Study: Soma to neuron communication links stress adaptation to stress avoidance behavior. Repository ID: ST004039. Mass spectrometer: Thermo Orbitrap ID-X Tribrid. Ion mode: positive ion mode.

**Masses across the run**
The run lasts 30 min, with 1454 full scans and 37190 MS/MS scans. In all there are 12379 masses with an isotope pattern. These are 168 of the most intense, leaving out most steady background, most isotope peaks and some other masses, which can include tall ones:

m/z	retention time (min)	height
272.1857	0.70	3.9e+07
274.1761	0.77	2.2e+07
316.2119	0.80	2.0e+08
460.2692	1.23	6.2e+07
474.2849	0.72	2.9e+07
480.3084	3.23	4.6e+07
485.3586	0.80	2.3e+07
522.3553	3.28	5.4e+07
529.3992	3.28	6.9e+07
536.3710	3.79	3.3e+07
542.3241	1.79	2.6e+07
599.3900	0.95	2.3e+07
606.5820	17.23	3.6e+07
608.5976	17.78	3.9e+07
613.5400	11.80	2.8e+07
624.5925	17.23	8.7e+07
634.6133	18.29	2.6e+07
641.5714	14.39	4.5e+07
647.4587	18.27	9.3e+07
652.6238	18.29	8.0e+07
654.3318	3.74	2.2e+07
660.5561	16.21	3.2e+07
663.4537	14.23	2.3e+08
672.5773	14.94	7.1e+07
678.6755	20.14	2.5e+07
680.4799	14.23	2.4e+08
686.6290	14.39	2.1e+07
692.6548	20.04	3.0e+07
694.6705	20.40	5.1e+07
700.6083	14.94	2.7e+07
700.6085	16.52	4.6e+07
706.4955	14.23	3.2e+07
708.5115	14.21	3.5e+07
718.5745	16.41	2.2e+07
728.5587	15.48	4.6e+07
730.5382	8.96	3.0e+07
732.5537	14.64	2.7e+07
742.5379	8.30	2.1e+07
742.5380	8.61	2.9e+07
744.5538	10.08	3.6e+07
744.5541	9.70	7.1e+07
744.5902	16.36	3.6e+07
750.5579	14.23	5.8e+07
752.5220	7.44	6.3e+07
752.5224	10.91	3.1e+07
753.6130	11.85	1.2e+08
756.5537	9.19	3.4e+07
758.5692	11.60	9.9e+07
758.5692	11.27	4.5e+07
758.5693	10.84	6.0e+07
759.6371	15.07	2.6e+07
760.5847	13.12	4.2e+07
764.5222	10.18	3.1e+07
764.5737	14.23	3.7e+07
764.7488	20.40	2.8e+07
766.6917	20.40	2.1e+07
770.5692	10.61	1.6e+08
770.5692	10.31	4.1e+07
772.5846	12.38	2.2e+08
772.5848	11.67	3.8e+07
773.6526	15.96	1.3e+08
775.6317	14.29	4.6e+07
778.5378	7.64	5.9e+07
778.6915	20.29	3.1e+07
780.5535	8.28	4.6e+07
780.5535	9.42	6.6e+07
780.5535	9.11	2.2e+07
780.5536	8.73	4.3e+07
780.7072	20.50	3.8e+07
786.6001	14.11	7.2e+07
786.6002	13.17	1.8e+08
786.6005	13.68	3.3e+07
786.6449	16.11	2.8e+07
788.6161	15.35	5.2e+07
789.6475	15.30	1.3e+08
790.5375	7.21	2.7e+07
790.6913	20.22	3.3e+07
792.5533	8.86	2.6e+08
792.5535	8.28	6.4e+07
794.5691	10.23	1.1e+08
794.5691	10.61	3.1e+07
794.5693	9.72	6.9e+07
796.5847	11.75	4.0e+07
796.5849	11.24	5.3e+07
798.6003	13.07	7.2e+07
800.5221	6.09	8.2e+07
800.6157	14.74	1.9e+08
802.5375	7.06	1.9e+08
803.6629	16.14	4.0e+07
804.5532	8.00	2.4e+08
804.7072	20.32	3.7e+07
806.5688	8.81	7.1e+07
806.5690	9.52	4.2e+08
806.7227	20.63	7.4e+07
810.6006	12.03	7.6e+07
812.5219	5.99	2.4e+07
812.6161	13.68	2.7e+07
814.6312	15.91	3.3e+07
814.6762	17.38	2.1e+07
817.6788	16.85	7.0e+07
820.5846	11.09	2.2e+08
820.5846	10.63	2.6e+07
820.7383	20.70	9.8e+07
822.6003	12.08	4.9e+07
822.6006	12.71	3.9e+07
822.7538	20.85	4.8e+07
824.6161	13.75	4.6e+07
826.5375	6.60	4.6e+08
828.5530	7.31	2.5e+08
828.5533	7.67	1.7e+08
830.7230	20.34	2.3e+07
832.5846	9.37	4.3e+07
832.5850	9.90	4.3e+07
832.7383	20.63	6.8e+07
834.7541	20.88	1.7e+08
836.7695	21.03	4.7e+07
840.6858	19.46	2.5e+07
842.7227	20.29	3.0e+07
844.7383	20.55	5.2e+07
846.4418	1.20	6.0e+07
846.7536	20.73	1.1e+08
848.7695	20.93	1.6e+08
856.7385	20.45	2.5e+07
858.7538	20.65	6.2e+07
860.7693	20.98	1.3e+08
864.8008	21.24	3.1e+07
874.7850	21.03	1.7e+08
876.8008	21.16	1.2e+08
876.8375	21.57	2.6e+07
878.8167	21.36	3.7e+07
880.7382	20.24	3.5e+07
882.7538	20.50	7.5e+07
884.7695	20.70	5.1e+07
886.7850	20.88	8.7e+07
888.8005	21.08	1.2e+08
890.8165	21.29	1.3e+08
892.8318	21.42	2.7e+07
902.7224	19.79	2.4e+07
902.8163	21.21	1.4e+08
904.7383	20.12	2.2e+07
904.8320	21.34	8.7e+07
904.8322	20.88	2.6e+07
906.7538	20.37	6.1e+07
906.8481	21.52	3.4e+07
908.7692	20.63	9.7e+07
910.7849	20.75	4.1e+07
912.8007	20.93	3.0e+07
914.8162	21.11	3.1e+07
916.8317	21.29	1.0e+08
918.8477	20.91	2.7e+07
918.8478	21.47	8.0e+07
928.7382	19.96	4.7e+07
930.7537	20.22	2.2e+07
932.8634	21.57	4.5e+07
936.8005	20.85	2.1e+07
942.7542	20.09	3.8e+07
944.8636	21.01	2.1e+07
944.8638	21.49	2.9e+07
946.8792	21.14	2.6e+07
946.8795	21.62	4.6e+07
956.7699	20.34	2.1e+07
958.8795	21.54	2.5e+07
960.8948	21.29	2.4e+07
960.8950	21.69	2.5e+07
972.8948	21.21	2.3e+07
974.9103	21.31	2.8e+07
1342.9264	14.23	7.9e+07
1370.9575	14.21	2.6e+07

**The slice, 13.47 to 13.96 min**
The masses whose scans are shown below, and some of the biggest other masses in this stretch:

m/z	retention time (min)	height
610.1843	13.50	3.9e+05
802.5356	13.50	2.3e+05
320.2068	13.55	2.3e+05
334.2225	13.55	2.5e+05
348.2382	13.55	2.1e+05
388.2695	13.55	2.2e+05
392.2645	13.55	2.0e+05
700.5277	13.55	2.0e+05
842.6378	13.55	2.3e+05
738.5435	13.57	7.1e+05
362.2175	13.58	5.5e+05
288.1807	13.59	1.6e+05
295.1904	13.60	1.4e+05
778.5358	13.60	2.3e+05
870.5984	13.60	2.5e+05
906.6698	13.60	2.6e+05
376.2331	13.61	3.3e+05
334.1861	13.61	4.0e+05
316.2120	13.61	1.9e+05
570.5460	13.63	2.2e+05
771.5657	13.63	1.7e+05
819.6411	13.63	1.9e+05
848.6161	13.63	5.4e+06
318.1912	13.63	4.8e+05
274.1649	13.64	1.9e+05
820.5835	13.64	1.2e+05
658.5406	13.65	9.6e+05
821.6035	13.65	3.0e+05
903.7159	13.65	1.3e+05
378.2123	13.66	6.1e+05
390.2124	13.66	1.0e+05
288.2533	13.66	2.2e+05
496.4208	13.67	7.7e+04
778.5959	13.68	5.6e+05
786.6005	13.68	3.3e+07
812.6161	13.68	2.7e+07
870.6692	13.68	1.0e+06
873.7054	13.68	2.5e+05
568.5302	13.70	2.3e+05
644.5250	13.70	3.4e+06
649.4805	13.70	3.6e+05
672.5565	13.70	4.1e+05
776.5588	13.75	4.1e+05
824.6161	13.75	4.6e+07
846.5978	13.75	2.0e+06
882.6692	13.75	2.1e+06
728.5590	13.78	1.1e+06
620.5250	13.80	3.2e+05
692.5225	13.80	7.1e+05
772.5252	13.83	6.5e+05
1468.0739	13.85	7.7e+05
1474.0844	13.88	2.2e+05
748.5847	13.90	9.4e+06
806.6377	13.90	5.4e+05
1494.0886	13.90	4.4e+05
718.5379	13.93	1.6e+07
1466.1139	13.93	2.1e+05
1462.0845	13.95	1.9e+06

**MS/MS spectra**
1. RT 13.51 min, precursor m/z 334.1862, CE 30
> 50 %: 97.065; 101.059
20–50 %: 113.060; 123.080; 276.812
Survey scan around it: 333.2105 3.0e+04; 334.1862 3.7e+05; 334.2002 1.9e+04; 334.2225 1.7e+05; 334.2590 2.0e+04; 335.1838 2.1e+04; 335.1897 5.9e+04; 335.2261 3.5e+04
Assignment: Tentative composition C15H28NO7+. This scan alone may not settle the call. Confidence 0.88.
Annotated peaks:
123.080: C8H11O+
113.060: C6H9O2+
101.059: C5H9O2+
97.065: C6H9O+

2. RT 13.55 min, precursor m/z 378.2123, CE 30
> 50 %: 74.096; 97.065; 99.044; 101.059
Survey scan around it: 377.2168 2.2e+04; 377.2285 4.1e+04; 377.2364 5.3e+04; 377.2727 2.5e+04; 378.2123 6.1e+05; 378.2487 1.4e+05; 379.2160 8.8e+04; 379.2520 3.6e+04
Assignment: Tentative composition C17H32NO8+. Confidence 0.59.
Annotated peaks:
101.059: C5H9O2+
99.044: C5H7O2+
97.065: C6H9O+
74.096: C4H12N+

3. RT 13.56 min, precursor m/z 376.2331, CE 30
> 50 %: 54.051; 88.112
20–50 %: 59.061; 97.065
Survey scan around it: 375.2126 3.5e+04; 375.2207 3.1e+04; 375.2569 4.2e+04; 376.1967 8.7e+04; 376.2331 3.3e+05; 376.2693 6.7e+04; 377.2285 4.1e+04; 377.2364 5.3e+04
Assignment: Tentative composition C18H34NO7+. This scan alone may not settle the call. Confidence 0.69.
Annotated peaks:
97.065: C6H9O+
88.112: C5H14N+

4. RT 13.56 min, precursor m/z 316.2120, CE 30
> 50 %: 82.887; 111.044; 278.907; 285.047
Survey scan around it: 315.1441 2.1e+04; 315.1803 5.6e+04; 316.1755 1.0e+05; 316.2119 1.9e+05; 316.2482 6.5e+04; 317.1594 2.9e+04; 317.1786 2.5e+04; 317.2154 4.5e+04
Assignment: Tentative composition C16H30NO5+. This scan alone may not settle the call. Some main peaks are unassigned, so the spectrum may be mixed.

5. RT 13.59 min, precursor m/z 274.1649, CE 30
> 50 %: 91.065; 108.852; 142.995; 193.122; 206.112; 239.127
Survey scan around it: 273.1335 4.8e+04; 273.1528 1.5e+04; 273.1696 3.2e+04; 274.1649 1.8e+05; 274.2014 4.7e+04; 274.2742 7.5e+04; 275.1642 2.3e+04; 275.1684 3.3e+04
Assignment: Tentative composition C13H24NO5+. This scan alone may not settle the call.

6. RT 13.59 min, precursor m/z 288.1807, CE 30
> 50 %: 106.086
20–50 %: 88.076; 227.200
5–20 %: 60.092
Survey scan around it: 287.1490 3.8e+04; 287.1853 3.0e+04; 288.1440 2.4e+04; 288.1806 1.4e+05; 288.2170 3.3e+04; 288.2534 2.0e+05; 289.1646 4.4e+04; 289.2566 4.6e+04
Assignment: The ion is C14H26NO5+. This scan alone may not settle the call. Confidence 0.96. The spectrum may be mixed.
Annotated peaks:
106.086: C4H12NO2+
88.076: C4H10NO+

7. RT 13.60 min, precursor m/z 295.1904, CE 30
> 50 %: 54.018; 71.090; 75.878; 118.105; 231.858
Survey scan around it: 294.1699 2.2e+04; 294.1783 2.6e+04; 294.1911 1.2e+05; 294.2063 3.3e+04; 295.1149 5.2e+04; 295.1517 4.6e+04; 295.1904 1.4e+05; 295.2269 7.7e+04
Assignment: Tentative composition C17H27O4+. This scan alone may not settle the call. Some main peaks are unassigned, so the spectrum may be mixed. The spectrum may be mixed.

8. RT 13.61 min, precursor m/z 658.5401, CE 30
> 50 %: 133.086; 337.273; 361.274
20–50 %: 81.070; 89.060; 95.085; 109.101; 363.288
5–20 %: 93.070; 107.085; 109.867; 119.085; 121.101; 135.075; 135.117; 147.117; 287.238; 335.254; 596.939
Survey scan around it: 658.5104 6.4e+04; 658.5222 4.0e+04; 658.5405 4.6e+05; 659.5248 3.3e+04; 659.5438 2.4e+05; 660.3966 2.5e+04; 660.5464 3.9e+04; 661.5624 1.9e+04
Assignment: C41H72NO5+; most likely C41H68O5 as [M+NH4]+. No structure assigned. Confidence 0.99.
Annotated peaks:
363.288: C23H39O3+
361.274: C23H37O3+
337.273: C21H37O3+
147.117: C11H15+
135.117: C10H15+
121.101: C9H13+
119.085: C9H11+
109.101: C8H13+
107.085: C8H11+
95.085: C7H11+
93.070: C7H9+
81.070: C6H9+

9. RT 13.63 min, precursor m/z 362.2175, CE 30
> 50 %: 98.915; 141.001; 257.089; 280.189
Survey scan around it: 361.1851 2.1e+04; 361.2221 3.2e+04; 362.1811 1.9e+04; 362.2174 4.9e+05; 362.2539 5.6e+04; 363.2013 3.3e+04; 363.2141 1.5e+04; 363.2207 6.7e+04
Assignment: Tentative composition C17H32NO7+. This scan alone may not settle the call. Some main peaks are unassigned, so the spectrum may be mixed.

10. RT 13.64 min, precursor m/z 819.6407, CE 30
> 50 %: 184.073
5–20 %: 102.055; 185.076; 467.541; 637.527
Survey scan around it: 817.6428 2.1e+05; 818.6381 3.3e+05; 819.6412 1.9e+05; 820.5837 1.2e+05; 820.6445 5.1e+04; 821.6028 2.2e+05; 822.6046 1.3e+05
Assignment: Tentative composition C45H90N2O8P+.

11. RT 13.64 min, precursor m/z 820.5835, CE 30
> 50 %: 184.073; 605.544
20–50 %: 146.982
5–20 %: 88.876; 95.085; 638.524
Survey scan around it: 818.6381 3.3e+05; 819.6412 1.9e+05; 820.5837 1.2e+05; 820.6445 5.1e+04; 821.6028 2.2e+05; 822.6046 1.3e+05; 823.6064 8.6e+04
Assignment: Tentative composition C47H83NO8P+. This scan alone may not settle the call. Confidence 0.71.
Annotated peaks:
638.524: C38H73NO4P+
184.073: C5H15NO4P+
95.085: C7H11+

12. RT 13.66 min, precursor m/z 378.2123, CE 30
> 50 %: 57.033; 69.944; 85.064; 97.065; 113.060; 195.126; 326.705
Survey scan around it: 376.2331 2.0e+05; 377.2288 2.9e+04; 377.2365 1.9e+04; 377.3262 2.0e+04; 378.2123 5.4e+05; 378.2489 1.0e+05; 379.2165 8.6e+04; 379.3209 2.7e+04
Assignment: The ion is C17H32NO8+. This scan alone may not settle the call. Confidence 0.96.
Annotated peaks:
195.126: C11H17NO2+•
113.060: C6H9O2+
97.065: C6H9O+
85.064: C5H9O+
57.033: C3H5O+

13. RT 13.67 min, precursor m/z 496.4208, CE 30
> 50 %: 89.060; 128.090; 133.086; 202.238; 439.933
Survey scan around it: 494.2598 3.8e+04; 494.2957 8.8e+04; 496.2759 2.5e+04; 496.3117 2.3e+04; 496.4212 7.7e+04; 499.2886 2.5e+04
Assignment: C26H58NO7+; most likely C26H54O7 as [M+NH4]+. No structure assigned. This scan alone may not settle the call. Confidence 0.90.
Candidates for C26H54O7 [M+NH4]+, with the chance of each:
3,6,9,12,15,18-Hexaoxadotriacontan-1-ol, CCCCCCCCCCCCCCOCCOCCOCCOCCOCCOCCO 0.34
not listed 0.66

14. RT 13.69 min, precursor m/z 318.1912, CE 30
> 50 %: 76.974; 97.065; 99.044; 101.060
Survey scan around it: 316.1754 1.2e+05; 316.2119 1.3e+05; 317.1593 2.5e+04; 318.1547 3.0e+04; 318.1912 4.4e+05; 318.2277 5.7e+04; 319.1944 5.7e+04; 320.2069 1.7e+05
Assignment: Tentative composition C15H28NO6+. Confidence 0.64.
Annotated peaks:
101.060: C5H9O2+
99.044: C5H7O2+
97.065: C6H9O+

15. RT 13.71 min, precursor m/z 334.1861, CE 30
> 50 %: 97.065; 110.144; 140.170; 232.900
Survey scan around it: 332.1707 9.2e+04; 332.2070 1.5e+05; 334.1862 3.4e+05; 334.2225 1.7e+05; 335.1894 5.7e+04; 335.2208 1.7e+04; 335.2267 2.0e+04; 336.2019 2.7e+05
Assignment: The ion is C15H28NO7+. This scan alone may not settle the call. Some main peaks are unassigned, so the spectrum may be mixed.

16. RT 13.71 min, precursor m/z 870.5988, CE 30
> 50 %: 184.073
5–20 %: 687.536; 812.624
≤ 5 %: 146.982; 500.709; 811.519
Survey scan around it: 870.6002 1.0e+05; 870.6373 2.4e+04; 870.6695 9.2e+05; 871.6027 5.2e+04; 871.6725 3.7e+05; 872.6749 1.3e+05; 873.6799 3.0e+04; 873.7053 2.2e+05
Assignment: Tentative composition C49H86NNaO8P+. Confidence 0.83. Class: Glycerophospholipids. The spectrum may be mixed.
Annotated peaks:
146.982: C2H5NaO4P+

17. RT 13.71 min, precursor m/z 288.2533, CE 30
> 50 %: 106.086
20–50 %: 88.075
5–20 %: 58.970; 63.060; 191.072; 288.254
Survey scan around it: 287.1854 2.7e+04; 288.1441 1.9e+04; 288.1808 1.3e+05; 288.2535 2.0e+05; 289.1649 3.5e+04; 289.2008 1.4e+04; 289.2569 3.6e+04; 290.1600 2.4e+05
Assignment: Tentatively Lauryl diethanolamide, CCCCCCCCCCCC(=O)N(CCO)CCO or a related isomer (C16H33NO3, [M+H]+). Confidence 0.51.
Candidates for C16H33NO3 [M+H]+, with the chance of each:
Lauryl diethanolamide, CCCCCCCCCCCC(=O)N(CCO)CCO 0.32
not listed 0.68
Annotated peaks:
288.254: precursor
106.086: C4H12NO2+
88.075: C4H10NO+

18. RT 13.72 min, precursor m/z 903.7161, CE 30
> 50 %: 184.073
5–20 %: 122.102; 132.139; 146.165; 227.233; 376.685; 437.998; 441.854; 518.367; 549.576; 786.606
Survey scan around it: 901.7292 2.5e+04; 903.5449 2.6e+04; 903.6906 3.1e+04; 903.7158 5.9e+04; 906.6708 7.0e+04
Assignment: Tentatively the lipid PC 42:2;O (C50H96NO9P, [M+NH4]+). Confidence 0.69.
Annotated peaks:
184.073: C5H15NO4P+
132.139: C7H18NO+

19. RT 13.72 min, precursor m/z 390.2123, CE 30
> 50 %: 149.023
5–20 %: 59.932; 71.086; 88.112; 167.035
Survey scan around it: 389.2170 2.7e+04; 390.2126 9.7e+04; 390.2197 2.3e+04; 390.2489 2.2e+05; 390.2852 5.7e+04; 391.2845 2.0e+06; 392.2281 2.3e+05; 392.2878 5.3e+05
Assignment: Fragments with one fitting formula: 88.112 C5H14N+, 71.086 C5H11+. The spectrum may be mixed.

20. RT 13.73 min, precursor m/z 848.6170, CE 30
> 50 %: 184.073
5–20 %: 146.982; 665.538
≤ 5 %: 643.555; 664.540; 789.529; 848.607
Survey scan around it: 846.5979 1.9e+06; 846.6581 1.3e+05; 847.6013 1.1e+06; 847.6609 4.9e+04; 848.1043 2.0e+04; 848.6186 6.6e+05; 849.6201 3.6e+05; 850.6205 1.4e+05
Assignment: Tentative composition C49H87NO8P+.
Annotated peaks:
848.607: precursor
184.073: C5H15NO4P+

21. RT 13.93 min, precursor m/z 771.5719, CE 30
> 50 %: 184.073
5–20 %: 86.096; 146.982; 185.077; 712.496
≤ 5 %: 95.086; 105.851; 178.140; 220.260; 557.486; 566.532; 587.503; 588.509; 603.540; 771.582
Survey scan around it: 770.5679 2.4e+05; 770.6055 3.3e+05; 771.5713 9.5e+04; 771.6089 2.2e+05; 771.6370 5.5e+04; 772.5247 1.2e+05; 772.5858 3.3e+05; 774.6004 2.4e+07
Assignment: Tentative composition C43H81NO8P+. The spectrum may be mixed.

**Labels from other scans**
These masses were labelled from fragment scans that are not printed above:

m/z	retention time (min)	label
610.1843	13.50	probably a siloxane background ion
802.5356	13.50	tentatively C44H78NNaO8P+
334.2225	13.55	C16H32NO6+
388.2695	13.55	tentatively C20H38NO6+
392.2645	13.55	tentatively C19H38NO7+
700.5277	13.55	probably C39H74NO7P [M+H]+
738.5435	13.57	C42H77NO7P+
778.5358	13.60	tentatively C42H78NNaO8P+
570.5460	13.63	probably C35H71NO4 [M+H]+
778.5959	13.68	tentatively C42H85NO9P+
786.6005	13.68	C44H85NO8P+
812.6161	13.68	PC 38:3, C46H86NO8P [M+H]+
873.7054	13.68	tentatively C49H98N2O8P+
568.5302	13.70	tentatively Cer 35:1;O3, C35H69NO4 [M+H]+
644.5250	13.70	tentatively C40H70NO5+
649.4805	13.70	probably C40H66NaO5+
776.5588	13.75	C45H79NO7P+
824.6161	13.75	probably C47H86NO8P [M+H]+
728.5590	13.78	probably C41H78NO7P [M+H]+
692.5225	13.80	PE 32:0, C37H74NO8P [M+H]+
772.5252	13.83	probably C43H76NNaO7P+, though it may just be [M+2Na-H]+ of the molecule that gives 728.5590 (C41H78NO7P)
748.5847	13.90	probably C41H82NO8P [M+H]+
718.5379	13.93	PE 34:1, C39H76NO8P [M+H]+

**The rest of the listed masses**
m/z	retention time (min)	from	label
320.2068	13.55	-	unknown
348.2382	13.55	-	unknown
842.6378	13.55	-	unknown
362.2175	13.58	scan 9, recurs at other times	tentatively C17H32NO7+ (the spectrum may be mixed) (perhaps background, or a peak's tail)
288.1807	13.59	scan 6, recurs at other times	probably C14H26NO5+ (the spectrum may be mixed) (perhaps background, or a peak's tail)
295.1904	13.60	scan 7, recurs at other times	tentatively C17H27O4+ (the spectrum may be mixed) (perhaps background, or a peak's tail)
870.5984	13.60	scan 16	tentatively C49H86NNaO8P+ (the spectrum may be mixed)
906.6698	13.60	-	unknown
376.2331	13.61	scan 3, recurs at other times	tentatively C18H34NO7+ (perhaps background, or a peak's tail)
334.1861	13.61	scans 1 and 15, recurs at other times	tentatively C15H28NO7+ (perhaps background, or a peak's tail)
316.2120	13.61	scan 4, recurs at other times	tentatively C16H30NO5+ (the spectrum may be mixed) (perhaps background, or a peak's tail)
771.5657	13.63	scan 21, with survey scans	probably an isotope peak of 768.5537
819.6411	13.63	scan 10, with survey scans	probably an isotope peak of 817.6432
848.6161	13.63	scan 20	tentatively C49H87NO8P+
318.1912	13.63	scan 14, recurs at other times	tentatively C15H28NO6+ (perhaps background, or a peak's tail)
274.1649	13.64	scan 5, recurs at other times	tentatively C13H24NO5+ (perhaps background, or a peak's tail)
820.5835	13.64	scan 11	tentatively C47H83NO8P+
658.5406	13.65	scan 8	probably C41H68O5 [M+NH4]+
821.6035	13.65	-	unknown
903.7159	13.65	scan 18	tentatively PC 42:2;O, C50H96NO9P [M+NH4]+
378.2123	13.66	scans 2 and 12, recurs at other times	tentatively C17H32NO8+ (perhaps background, or a peak's tail)
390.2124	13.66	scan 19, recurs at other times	unknown (perhaps background, or a peak's tail)
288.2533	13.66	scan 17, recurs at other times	tentatively Lauryl diethanolamide or an isomer, C16H33NO3 [M+H]+, usually a lab contaminant (perhaps background, or a peak's tail)
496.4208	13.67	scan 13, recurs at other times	probably C26H54O7 [M+NH4]+ (perhaps background, or a peak's tail)
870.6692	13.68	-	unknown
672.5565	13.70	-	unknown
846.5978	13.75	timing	probably [M+Na]+ of the molecule that gives 824.6161 (C47H86NO8P)
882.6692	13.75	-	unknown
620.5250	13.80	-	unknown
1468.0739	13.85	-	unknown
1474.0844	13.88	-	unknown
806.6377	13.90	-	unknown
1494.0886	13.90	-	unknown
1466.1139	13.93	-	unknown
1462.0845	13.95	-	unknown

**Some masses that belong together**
- At 13.75 min, 2 masses probably come from one molecule, C47H86NO8P: 824.6161 [M+H]+ and 846.5978 [M+Na]+.